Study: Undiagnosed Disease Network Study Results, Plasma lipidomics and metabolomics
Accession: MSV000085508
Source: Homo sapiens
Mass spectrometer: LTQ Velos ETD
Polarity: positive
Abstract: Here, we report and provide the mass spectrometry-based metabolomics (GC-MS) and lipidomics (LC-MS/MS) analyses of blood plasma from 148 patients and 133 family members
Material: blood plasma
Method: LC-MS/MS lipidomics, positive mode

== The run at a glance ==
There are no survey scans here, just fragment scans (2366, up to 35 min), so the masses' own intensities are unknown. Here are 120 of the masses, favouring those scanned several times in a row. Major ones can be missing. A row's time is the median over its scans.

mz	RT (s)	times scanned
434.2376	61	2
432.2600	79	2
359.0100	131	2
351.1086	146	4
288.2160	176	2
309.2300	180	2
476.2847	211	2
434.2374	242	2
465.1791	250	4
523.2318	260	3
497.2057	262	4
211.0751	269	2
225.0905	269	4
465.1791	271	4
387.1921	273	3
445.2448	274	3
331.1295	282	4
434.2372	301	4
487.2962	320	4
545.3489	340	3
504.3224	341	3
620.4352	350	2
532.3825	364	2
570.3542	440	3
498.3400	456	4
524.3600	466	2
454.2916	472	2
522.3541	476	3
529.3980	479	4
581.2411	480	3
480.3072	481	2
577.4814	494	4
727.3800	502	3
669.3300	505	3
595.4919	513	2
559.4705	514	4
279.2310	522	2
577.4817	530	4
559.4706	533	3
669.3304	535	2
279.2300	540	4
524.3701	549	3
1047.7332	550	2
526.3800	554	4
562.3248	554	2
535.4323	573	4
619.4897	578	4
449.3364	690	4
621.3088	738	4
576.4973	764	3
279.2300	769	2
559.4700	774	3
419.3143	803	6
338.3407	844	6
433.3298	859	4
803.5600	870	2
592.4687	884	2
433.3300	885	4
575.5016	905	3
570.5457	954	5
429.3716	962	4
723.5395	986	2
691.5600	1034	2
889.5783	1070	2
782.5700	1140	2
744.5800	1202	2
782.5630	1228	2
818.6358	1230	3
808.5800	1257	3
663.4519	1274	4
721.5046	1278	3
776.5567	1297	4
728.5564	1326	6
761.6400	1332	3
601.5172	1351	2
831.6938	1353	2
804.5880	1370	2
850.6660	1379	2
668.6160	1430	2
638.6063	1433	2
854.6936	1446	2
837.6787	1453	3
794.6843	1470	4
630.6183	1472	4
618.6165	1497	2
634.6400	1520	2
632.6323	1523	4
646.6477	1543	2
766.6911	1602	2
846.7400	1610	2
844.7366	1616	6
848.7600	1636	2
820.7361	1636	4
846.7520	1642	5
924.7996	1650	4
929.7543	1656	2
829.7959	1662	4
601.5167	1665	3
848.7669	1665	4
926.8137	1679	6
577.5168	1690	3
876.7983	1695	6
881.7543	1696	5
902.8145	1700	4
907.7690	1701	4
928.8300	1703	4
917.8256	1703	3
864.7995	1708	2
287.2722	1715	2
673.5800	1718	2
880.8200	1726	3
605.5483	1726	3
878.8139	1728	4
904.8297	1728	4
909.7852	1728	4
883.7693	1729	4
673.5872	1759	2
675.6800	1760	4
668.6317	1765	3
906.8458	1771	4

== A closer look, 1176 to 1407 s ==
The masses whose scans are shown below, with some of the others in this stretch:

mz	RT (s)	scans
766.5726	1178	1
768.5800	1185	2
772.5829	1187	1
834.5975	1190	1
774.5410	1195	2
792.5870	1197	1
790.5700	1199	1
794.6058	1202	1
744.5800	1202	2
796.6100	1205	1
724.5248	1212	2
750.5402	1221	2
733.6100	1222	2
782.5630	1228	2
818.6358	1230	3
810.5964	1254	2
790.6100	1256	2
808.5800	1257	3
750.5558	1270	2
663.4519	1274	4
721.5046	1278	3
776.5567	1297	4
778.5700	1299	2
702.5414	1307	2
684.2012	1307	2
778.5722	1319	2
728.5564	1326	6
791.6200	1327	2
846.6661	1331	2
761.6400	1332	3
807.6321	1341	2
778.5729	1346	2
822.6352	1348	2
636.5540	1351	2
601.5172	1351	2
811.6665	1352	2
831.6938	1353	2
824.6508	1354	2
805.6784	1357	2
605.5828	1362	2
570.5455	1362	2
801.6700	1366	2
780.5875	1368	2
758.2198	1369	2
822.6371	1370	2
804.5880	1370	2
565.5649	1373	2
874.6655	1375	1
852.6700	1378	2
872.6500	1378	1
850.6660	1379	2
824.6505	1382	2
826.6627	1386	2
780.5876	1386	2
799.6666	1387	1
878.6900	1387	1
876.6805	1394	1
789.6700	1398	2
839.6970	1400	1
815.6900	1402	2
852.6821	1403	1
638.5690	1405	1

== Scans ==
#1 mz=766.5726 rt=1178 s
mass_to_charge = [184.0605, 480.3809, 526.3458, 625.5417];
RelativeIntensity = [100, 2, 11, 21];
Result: Tentative composition C44H81NO7P+. This scan alone may not settle the call. Confidence 0.82.

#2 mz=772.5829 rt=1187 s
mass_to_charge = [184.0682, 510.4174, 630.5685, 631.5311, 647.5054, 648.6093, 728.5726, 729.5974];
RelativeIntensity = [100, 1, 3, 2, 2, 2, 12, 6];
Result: Composition C43H83NO8P+; not identified further. Some main peaks are unassigned, so the spectrum may be mixed.

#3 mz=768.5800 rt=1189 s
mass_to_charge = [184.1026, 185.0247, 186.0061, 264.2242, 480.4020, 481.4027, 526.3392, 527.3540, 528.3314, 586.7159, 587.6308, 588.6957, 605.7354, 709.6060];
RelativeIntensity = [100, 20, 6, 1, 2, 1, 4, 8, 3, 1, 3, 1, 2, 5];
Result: Tentative composition C44H81NO7P+. The selected precursor is its M+2 isotope peak.

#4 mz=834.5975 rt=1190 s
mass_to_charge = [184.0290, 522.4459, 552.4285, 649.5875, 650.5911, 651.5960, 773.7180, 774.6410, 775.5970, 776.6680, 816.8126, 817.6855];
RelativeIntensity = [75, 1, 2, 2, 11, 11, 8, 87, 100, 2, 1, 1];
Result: Tentative composition C48H85NO8P+. This scan alone may not settle the call. Confidence 0.72.

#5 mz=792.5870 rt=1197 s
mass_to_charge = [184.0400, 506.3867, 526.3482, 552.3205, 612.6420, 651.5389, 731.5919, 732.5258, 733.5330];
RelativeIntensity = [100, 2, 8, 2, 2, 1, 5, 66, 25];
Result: Tentative composition C46H83NO7P+. This scan alone may not settle the call.

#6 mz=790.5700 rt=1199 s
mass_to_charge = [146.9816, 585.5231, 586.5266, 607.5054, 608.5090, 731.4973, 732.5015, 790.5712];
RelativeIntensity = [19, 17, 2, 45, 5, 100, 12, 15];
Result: Likely formula C44H82NO7P ([M+Na]+, ion C44H82NNaO7P+). Confidence 0.77. Likely class: Glycerophospholipids.

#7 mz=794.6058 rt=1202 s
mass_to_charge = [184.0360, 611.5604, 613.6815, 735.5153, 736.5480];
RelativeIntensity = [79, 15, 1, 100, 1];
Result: Tentative composition C46H85NO7P+. This scan alone may not settle the call.

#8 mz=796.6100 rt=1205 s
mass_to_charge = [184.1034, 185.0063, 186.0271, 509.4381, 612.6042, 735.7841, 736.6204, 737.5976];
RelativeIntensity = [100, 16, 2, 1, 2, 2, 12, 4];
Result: Tentative composition C46H85NO7P+. The selected precursor is its M+2 isotope peak.

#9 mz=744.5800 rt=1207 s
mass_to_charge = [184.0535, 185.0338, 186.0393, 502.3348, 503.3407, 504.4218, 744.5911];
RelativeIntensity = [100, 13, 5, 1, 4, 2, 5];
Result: Tentative composition C42H81NO7P+. The selected precursor is its M+2 isotope peak.

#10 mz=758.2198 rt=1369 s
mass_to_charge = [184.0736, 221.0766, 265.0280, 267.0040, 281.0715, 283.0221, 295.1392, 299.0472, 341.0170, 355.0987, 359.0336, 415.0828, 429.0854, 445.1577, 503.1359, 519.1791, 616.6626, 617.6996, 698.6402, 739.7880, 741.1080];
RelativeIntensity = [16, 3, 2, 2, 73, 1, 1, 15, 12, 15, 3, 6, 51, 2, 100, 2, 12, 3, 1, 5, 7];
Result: Reads as siloxane background ion. This scan alone may not settle the call. Confidence 0.93.

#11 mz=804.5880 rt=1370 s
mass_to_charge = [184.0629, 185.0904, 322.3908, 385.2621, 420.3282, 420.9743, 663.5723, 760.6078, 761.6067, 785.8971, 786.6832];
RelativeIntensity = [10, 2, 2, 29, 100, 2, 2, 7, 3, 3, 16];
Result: Composition C47H83NO7P+; not identified further. This scan alone may not settle the call.

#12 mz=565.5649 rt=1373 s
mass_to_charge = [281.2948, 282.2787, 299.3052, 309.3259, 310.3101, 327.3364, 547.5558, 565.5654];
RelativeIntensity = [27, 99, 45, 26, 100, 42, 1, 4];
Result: Assigned ions: 327.3364 C20H43N2O+, 310.3101 C20H40NO+, 309.3259 C20H41N2+, 299.3052 C18H39N2O+, 282.2787 C18H36NO+, 281.2948 C18H37N2+. [M+H]+ of C36H72N2O2; probably N-[2-(hexadecanoylamino)ethyl]octadecanamide, CCCCCCCCCCCCCCCCCC(=O)NCCNC(=O)CCCCCCCCCCCCCCC or a near isomer. Confidence 0.73. Likely class: Fatty Acyls.

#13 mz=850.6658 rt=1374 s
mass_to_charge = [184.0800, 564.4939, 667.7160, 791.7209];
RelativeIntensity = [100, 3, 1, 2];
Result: Tentative composition C50H93NO7P+. This scan alone may not settle the call.

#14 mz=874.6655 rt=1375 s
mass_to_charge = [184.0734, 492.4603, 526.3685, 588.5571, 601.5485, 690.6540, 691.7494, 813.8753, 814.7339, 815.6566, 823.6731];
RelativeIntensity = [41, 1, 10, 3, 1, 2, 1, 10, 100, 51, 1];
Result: Tentative composition C52H93NO7P+.

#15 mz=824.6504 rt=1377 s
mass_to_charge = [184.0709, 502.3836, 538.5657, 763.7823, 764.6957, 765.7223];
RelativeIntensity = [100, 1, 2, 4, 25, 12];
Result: Tentative composition C48H91NO7P+.

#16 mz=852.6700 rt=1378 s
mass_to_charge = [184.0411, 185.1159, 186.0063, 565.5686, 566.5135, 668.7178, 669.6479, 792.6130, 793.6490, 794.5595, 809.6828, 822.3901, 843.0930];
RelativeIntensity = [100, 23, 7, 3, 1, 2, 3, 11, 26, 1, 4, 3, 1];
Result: Tentative composition C50H93NO7P+. The selected precursor is its M+2 isotope peak.

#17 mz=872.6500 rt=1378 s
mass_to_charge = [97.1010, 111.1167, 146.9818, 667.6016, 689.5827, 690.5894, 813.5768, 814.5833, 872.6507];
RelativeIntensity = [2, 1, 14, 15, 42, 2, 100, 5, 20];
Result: Likely formula C50H92NO7P ([M+Na]+, ion C50H92NNaO7P+). Confidence 0.97. Likely class: Glycerophospholipids.

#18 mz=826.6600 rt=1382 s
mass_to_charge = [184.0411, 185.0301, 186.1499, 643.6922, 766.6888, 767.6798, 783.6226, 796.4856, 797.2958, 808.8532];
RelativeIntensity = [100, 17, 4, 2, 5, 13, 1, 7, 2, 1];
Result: Tentative composition C48H91NO7P+. The selected precursor is its M+2 isotope peak.

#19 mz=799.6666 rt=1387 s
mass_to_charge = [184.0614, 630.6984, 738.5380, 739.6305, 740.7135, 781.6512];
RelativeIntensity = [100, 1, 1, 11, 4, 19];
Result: Likely formula C46H91N2O6P ([M+H]+, ion C46H92N2O6P+). This scan alone may not settle the call. Confidence 0.93.

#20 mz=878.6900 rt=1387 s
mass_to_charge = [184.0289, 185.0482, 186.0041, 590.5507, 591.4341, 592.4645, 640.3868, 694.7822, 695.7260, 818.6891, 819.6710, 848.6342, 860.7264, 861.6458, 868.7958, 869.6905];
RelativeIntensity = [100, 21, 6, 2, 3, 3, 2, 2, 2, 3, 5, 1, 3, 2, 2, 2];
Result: Tentative composition C52H95NO7P+. The selected precursor is its M+2 isotope peak. Confidence 0.56.

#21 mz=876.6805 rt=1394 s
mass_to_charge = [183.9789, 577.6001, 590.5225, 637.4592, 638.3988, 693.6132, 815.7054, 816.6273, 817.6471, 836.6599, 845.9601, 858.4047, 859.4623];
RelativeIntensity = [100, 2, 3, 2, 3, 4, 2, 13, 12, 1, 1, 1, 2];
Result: A weak lead: PC O-44:6, C52H94NO7P, [M+H]+. This scan alone may not settle the call. Confidence 0.67.

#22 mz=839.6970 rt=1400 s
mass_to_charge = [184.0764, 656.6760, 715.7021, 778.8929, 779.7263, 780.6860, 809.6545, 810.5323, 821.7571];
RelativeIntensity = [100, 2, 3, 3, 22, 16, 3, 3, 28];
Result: Probably SM 44:3;O2, C49H95N2O6P, as [M+H]+. This scan alone may not settle the call. Confidence 0.74.

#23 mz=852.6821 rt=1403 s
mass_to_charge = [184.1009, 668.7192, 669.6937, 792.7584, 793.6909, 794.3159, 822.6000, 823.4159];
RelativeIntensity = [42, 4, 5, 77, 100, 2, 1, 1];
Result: Tentative composition C50H95NO7P+. This scan alone may not settle the call.

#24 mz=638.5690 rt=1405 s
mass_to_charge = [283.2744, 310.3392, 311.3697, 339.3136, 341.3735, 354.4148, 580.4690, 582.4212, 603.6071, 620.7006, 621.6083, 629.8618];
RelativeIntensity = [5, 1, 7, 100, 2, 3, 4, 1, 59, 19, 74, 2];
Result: Composition C39H76NO5+; not identified further. This scan alone may not settle the call. Some main peaks are unassigned, so the spectrum may be mixed.

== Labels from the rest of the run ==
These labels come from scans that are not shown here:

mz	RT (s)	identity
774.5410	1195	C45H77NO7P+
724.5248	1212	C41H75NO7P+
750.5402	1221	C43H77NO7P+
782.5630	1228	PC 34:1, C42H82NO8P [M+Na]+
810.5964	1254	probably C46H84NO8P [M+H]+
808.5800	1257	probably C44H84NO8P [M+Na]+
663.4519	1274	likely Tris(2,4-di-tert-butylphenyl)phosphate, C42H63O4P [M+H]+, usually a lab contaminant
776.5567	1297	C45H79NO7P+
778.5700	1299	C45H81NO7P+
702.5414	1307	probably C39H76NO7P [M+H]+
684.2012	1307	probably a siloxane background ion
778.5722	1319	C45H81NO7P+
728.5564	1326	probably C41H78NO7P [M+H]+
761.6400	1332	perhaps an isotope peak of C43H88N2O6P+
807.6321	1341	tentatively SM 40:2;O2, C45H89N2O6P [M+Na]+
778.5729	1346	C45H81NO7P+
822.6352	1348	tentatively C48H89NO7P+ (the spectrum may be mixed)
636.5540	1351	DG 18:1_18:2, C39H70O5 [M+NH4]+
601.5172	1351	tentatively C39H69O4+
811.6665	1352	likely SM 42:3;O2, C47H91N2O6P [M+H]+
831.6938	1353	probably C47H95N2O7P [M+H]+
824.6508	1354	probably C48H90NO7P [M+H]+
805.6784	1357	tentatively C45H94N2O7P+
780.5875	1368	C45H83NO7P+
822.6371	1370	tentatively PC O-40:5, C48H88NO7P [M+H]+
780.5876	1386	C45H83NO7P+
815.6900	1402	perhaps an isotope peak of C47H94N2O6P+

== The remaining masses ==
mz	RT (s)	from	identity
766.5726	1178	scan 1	tentatively C44H81NO7P+
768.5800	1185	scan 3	perhaps an isotope peak of C44H81NO7P+
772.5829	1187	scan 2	probably C43H83NO8P+ (the spectrum may be mixed)
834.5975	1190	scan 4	tentatively C48H85NO8P+
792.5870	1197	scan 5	tentatively C46H83NO7P+
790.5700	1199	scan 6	probably C44H82NO7P [M+Na]+
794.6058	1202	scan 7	tentatively C46H85NO7P+
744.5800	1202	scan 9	perhaps an isotope peak of C42H81NO7P+
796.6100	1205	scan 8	perhaps an isotope peak of C46H85NO7P+
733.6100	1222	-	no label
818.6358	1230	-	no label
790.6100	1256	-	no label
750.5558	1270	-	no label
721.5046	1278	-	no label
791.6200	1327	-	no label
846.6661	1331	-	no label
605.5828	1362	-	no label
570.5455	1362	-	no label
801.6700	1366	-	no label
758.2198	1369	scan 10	probably a siloxane background ion
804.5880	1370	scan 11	probably C47H83NO7P+
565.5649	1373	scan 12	likely N-[2-(hexadecanoylamino)ethyl]octadecanamide or an isomer, C36H72N2O2 [M+H]+, usually a lab contaminant
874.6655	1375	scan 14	tentatively C52H93NO7P+
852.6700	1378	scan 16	perhaps an isotope peak of C50H93NO7P+
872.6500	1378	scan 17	probably C50H92NO7P [M+Na]+
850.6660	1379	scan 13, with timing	probably [M+H]+ of the molecule that gives 872.6500 (C50H92NO7P)
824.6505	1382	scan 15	tentatively C48H91NO7P+
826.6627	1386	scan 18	perhaps an isotope peak of C48H91NO7P+
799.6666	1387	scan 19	probably C46H91N2O6P [M+H]+
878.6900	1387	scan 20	perhaps an isotope peak of C52H95NO7P+
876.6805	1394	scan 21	tentatively PC O-44:6, C52H94NO7P [M+H]+
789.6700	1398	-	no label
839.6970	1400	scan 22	likely SM 44:3;O2, C49H95N2O6P [M+H]+
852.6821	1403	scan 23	tentatively C50H95NO7P+
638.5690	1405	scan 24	probably C39H76NO5+ (the spectrum may be mixed)

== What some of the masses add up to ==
- At 1378 s, 2 masses probably come from one molecule, C50H92NO7P: 872.6500 [M+Na]+ and 850.6660 [M+H]+.